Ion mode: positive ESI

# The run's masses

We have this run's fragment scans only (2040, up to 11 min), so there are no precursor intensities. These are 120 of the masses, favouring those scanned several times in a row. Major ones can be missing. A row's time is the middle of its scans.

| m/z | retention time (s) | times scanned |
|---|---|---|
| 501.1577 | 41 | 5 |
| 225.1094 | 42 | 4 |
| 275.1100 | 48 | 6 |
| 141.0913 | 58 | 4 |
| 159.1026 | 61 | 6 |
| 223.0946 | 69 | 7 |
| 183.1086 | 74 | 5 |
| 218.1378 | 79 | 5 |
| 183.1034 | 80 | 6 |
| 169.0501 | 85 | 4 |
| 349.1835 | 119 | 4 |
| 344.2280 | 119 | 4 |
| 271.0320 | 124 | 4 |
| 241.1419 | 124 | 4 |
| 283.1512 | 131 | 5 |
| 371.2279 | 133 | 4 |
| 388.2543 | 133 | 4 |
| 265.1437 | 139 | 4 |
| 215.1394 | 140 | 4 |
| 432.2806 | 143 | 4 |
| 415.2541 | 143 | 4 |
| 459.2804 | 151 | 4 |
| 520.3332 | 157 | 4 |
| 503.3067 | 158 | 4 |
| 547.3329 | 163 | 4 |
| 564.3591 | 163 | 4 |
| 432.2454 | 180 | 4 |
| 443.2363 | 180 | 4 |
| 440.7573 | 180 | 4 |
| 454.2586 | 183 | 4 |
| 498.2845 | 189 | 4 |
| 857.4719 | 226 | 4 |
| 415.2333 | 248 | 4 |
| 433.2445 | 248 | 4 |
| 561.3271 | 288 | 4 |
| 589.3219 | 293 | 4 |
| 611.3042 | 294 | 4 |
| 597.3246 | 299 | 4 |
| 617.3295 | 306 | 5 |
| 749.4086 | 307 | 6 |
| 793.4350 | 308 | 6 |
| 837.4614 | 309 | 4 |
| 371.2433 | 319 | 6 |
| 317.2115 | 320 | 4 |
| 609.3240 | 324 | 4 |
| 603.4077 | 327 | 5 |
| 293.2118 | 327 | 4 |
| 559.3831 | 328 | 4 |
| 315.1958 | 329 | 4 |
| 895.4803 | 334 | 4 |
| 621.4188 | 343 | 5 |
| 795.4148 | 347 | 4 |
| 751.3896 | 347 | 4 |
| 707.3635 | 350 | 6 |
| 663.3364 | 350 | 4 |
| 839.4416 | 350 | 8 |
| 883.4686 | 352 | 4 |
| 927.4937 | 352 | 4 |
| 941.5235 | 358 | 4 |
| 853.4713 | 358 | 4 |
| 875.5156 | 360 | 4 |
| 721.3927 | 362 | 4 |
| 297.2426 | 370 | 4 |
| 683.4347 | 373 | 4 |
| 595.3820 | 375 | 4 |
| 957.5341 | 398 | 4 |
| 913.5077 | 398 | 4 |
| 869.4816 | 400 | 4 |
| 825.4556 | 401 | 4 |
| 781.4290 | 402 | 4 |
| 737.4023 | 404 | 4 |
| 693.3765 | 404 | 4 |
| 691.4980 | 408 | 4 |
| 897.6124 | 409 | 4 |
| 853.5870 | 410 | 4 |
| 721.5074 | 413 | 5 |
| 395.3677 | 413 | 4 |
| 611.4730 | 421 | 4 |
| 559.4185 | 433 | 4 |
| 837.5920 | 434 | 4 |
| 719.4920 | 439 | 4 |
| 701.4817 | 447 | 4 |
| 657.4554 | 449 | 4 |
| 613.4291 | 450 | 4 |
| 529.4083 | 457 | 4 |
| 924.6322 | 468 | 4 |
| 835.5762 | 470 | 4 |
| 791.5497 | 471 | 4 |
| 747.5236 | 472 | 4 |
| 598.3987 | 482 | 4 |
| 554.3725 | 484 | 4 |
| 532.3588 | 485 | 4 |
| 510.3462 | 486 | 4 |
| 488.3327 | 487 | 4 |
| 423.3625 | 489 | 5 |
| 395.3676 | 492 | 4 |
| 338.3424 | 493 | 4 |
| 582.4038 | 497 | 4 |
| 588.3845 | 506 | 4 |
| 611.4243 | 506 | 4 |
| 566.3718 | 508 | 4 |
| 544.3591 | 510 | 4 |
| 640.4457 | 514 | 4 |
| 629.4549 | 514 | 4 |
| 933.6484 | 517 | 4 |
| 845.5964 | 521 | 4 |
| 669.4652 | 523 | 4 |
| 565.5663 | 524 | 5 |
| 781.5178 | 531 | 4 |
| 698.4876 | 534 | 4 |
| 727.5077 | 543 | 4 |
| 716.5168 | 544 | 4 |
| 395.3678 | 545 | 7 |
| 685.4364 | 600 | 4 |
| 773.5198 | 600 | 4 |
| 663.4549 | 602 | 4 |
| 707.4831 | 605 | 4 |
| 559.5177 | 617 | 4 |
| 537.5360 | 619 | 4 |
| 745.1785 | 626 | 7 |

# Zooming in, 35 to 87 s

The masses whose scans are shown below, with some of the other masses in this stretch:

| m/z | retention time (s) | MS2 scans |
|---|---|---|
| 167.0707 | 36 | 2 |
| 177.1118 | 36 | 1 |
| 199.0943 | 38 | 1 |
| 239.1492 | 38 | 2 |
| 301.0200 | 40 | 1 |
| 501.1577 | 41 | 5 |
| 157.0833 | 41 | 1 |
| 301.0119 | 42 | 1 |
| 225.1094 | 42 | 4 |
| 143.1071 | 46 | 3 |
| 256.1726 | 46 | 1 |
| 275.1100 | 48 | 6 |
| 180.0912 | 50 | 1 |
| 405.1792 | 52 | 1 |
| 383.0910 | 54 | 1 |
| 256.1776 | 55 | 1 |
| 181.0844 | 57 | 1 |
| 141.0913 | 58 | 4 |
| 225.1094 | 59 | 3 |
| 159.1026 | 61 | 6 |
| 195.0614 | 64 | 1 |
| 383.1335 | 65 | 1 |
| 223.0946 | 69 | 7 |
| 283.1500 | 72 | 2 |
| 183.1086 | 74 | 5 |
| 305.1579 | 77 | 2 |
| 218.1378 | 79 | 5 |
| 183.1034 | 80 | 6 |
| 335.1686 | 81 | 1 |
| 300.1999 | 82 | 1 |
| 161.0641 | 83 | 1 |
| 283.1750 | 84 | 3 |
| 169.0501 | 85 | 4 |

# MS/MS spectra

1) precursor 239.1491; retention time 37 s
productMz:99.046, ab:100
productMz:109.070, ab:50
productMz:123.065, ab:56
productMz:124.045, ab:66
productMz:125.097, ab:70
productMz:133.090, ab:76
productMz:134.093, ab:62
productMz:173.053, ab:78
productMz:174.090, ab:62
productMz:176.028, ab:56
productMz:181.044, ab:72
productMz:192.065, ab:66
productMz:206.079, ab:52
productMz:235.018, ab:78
Best ion formula, uncertain: C10H23O6+. This scan alone may not settle the call.

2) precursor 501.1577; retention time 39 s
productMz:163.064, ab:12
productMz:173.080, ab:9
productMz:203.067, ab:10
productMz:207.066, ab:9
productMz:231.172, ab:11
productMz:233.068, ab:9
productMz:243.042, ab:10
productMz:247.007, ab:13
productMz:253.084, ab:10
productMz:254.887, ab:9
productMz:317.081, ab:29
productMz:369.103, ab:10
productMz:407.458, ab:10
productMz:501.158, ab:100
Best ion formula, uncertain: C20H30NaO13+. The call may need more than this one scan.

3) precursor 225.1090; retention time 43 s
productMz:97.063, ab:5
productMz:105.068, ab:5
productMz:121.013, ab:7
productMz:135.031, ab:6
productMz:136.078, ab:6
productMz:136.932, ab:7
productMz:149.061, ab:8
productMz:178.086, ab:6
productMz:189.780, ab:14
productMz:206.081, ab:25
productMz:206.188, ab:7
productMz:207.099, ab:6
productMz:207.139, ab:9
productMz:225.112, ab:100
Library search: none. No formula scored well. Neutral losses: H2O to 207.099.

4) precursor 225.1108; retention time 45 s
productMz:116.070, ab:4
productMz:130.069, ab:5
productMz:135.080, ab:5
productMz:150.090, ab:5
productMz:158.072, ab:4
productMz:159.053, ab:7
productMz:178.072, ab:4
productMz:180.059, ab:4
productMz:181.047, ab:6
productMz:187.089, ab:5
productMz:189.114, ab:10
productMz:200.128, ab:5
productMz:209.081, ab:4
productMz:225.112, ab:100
Best ion formula, uncertain: C12H17O4+. This scan alone may not settle the call.

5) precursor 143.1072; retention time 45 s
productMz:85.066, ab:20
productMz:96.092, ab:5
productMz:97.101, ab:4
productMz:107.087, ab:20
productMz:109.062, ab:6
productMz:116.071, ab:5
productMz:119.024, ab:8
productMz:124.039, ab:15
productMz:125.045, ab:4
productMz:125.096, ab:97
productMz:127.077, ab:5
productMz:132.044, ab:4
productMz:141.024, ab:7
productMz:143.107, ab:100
Likely formula C8H14O2 ([M+H]+, ion C8H15O2+). This scan alone may not settle the call.
Assigned peaks: m/z 85.066 C5H9O+ (C3H6O lost); m/z 97.101 C7H13+ (CH2O2 lost); m/z 125.096 C8H13O+ (H2O lost); m/z 143.107 C8H15O2+ precursor
Ranked candidates for C8H14O2 [M+H]+: CCCC1CCCC(=O)O1 0.32; 4-butyl-2-methylidene-1,3-dioxolane, C=C1OCC(CCCC)O1 0.08; 6-Methylheptan-2,4-dione, CC(=O)CC(=O)CC(C)C 0.08; gamma-Octanolactone, CCCCC1CCC(=O)O1 0.06; none of these 0.46

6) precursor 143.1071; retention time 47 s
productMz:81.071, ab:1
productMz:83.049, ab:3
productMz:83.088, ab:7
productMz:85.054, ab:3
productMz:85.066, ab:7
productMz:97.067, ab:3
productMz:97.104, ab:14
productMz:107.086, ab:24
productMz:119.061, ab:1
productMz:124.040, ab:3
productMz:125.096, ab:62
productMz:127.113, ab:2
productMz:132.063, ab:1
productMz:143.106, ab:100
Likely formula C8H14O2 ([M+H]+, ion C8H15O2+). This scan alone may not settle the call.
Assigned peaks: m/z 83.049 C5H7O+ (C3H8O lost); m/z 85.066 C5H9O+ (C3H6O lost); m/z 125.096 C8H13O+ (H2O lost); m/z 143.106 C8H15O2+ precursor

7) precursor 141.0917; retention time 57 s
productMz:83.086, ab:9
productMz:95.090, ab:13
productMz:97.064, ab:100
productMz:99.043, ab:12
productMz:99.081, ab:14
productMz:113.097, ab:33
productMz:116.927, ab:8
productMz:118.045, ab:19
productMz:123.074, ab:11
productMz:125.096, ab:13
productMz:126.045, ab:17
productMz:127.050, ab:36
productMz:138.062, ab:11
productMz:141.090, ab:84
The ion is C8H13O2+. This scan alone may not settle the call.

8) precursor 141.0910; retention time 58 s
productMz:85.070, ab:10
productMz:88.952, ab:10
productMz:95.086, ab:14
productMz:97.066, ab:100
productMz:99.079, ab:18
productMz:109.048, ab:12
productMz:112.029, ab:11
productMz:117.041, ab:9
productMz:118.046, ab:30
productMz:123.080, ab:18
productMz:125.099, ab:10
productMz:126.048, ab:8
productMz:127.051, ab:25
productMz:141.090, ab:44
The ion is C8H13O2+. This scan alone may not settle the call.
Assigned peaks: m/z 95.086 C7H11+ (CH2O2 lost); m/z 97.066 C6H9O+ (C2H4O lost); m/z 123.080 C8H11O+ (H2O lost); m/z 141.090 C8H13O2+ precursor

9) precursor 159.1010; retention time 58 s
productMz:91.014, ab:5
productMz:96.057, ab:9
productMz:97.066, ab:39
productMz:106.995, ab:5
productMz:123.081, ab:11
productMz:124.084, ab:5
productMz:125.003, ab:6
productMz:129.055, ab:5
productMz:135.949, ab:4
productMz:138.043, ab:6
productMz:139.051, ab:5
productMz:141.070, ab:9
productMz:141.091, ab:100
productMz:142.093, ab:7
Likely formula C8H14O3 ([M+H]+, ion C8H15O3+). This scan alone may not settle the call.
Assigned peaks: m/z 123.081 C8H11O+ (2 H2O lost); m/z 129.055 C6H9O3+ (C2H6 lost); m/z 141.091 C8H13O2+ (H2O lost)

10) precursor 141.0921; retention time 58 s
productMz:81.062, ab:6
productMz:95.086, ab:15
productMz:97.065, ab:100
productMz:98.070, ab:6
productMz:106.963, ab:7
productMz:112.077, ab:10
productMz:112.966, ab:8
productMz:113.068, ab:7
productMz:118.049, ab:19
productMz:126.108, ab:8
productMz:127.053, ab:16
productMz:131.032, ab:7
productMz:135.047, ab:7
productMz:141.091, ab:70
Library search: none. No formula scored well. Neutral losses: CH2O2 to 95.086. By mass alone: 97.065 C6H9O+, 95.086 C7H11+.

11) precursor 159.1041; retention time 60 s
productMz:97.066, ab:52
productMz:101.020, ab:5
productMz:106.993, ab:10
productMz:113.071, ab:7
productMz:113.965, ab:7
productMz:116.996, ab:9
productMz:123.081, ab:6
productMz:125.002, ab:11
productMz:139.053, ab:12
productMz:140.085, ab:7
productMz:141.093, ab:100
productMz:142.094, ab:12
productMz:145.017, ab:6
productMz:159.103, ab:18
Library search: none. No formula scored well. Neutral losses: H2O to 141.093.

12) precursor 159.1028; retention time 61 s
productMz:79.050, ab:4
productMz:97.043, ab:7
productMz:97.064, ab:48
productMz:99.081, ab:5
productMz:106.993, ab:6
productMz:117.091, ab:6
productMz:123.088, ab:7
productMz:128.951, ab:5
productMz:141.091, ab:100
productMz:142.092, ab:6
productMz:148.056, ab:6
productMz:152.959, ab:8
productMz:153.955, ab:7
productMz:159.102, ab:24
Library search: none. No formula scored well. Neutral losses: H2O to 141.091. By mass alone: 141.091 C8H13O2+, 117.091 C6H13O2+.

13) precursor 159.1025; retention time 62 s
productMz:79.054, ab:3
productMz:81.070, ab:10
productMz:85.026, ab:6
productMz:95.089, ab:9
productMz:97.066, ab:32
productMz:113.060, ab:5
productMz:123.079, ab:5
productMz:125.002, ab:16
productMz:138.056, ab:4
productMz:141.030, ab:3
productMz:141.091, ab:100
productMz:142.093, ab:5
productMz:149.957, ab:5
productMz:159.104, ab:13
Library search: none. No formula scored well. Neutral losses: H2O to 141.091. By mass alone: 141.091 C8H13O2+, 81.070 C6H9+.

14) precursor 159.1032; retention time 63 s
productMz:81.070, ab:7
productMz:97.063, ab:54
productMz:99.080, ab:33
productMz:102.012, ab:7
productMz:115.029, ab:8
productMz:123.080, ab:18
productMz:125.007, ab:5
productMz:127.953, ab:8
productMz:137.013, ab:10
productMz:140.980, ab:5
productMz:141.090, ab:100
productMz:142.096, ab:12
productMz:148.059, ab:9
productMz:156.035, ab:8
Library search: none. No formula scored well. By mass alone: 99.080 C6H11O+, 81.070 C6H9+.

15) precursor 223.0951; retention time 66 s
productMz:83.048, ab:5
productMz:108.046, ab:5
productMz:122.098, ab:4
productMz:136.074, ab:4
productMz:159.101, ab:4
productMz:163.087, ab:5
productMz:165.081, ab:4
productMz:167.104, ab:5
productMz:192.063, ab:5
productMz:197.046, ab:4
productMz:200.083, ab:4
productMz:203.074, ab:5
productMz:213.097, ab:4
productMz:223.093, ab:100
Best ion formula, uncertain: C10H16NaO4+. This scan alone may not settle the call.

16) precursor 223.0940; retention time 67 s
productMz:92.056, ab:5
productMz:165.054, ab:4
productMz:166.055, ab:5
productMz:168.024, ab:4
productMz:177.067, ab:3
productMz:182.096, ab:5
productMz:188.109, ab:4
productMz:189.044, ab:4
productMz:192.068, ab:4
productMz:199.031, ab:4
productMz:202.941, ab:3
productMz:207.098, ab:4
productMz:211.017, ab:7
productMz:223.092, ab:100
Best ion formula, uncertain: C10H16NaO4+. This scan alone may not settle the call.

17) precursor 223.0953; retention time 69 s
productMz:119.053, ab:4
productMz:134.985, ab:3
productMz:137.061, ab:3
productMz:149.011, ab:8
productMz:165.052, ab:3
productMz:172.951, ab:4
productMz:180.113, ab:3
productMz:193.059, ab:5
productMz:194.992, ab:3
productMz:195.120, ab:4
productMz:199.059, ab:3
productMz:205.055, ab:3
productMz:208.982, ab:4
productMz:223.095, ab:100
Best ion formula, uncertain: C10H16NaO4+. This scan alone may not settle the call.

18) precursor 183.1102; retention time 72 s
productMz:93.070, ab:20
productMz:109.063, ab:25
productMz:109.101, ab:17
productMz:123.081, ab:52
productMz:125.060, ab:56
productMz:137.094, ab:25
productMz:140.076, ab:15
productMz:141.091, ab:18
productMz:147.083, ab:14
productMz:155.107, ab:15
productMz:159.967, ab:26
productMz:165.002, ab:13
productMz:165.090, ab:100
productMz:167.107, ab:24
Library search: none. No formula scored well. By mass alone: 109.101 C8H13+.

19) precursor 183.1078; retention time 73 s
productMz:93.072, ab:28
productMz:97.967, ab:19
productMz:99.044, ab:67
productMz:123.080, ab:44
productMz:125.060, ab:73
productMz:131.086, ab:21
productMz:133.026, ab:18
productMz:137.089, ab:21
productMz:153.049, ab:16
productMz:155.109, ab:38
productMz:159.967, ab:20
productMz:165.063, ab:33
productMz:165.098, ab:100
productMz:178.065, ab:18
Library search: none. No formula scored well. Neutral losses: H2O to 165.098.

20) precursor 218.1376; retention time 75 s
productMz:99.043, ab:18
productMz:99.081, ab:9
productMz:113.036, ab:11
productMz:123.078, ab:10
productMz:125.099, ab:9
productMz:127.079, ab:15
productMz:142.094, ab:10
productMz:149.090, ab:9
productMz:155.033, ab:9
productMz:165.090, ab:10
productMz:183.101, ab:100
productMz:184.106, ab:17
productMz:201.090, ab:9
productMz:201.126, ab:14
Likely formula C10H16O4 ([M+NH4]+, ion C10H20NO4+). This scan alone may not settle the call.
Assigned peaks: m/z 99.043 C5H7O2+ (C5H13NO2 lost); m/z 99.081 C6H11O+ (C4H9NO3 lost); m/z 165.090 C10H13O2+ (2 H2O + NH3 lost); m/z 183.101 C10H15O3+ (H2O + NH3 lost)
Ranked candidates for C10H16O4 [M+NH4]+: 6,9-dioxo-decanoic acid, CC(=O)CCC(=O)CCCCC(=O)O 0.14; none of these 0.86

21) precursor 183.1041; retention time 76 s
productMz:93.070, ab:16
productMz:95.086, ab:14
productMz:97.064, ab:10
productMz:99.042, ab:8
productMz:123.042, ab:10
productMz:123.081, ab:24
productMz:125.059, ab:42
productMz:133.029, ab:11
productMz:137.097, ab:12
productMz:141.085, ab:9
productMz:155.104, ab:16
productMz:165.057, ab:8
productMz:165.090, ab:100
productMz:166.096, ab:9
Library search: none. No formula scored well.

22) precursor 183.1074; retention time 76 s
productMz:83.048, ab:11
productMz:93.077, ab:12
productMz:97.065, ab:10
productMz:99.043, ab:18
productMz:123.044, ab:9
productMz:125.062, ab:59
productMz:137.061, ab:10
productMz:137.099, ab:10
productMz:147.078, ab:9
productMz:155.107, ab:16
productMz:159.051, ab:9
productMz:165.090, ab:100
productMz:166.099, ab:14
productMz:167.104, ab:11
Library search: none. No formula scored well.

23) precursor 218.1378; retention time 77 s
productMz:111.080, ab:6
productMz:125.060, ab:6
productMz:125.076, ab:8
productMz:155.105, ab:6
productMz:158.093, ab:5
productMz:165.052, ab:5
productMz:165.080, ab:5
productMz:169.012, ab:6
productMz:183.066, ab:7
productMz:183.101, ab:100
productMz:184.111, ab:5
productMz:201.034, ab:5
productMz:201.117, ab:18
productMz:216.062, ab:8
Likely formula C10H16O4 ([M+NH4]+, ion C10H20NO4+). This scan alone may not settle the call.
Assigned peaks: m/z 111.080 C7H11O+ (C3H9NO3 lost); m/z 125.060 C7H9O2+; m/z 183.101 C10H15O3+ (H2O + NH3 lost)
Ranked candidates for C10H16O4 [M+NH4]+: 6,9-dioxo-decanoic acid, CC(=O)CCC(=O)CCCCC(=O)O 0.26; 2-[1-(carboxymethyl)cyclohexyl]acetic acid, O=C(O)CC1(CC(=O)O)CCCCC1 0.04; none of these 0.70

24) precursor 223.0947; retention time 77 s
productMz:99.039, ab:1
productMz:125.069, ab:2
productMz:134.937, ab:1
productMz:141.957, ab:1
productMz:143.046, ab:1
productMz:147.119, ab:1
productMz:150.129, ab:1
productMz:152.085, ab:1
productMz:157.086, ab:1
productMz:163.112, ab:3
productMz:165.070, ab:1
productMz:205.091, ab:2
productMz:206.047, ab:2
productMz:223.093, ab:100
Best ion formula, uncertain: C10H16NaO4+. This scan alone may not settle the call.

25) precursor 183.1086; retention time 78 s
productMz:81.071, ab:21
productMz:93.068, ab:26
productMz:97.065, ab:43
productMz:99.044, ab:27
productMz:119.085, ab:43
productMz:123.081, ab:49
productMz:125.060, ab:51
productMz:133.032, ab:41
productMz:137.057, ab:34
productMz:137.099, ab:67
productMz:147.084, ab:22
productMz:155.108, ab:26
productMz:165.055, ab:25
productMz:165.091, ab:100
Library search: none. No formula scored well.

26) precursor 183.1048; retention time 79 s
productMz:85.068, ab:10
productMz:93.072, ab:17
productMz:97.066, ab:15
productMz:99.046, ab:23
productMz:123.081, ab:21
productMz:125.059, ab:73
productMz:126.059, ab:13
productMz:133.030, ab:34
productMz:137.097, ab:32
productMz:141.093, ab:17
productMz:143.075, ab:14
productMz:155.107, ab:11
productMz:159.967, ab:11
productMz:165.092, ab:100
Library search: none. No formula scored well. Neutral losses: C2H2O to 141.093.

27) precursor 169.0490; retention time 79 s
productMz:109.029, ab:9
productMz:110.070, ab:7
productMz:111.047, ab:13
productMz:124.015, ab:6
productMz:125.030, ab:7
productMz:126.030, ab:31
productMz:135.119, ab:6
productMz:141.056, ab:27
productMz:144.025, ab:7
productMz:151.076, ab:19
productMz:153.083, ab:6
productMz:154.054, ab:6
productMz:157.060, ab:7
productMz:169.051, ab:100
The ion is C8H9O4+. This scan alone may not settle the call.

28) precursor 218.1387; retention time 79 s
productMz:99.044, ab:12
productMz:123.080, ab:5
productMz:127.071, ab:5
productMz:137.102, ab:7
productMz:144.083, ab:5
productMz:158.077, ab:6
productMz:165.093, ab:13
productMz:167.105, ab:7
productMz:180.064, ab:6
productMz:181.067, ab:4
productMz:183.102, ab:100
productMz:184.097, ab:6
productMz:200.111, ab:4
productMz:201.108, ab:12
Likely formula C10H16O4 ([M+NH4]+, ion C10H20NO4+). This scan alone may not settle the call.
Assigned peaks: m/z 99.044 C5H7O2+ (C5H13NO2 lost); m/z 123.080 C8H11O+; m/z 183.102 C10H15O3+ (H2O + NH3 lost); m/z 184.097 C9H14NO3+
Ranked candidates for C10H16O4 [M+NH4]+: 6,9-dioxo-decanoic acid, CC(=O)CCC(=O)CCCCC(=O)O 0.21; none of these 0.79

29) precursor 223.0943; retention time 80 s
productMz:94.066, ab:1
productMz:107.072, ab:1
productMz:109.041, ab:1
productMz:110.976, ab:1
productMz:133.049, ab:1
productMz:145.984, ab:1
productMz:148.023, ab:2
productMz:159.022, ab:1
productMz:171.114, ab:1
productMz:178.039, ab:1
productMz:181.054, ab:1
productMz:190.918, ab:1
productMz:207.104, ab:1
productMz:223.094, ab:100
Best ion formula, uncertain: C10H16NaO4+. This scan alone may not settle the call.

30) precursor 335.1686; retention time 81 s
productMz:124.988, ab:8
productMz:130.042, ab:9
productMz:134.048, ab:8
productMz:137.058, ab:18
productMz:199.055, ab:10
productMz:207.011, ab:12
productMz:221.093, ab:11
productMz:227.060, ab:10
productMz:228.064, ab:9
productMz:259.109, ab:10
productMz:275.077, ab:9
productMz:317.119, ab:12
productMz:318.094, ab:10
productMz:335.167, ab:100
Best ion formula, uncertain: C13H28NaO8+. Another ion of the same compound would help confirm this.

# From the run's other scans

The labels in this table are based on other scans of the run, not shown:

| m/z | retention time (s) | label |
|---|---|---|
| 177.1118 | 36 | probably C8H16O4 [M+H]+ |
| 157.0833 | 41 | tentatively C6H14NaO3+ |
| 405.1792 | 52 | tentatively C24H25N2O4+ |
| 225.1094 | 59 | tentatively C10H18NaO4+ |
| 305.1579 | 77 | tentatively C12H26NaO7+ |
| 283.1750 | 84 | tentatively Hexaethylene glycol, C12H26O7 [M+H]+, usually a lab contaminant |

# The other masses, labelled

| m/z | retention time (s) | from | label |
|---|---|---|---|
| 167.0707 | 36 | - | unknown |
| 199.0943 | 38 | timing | probably [M+Na]+ of the molecule that gives 177.1118 (C8H16O4) |
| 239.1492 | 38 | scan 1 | tentatively C10H23O6+ |
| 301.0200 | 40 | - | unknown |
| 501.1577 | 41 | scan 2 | tentatively C20H30NaO13+ |
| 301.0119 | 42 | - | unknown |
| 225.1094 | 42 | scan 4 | tentatively C12H17O4+ |
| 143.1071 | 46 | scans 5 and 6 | probably C8H14O2 [M+H]+ |
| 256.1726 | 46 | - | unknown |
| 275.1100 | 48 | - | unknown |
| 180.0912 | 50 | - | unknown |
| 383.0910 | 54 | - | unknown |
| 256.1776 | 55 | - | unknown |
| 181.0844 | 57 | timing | probably [M+Na]+ of the molecule that gives 159.1026 (C8H14O3) |
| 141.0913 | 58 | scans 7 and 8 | probably C8H13O2+ |
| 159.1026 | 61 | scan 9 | probably C8H14O3 [M+H]+ |
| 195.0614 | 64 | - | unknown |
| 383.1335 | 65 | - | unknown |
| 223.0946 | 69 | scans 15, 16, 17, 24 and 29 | tentatively C10H16NaO4+ |
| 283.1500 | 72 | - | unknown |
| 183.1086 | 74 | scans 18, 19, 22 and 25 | unknown |
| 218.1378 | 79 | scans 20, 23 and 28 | probably C10H16O4 [M+NH4]+ |
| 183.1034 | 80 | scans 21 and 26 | unknown |
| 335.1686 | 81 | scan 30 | tentatively C13H28NaO8+ |
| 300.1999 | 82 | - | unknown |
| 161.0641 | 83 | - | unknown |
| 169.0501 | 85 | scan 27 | probably C8H9O4+ |

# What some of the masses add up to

- At 36 s, 2 masses probably come from one molecule, C8H16O4: 177.1118 [M+H]+ and 199.0943 [M+Na]+.
- At 61 s, 2 masses probably come from one molecule, C8H14O3: 159.1026 [M+H]+ and 181.0844 [M+Na]+.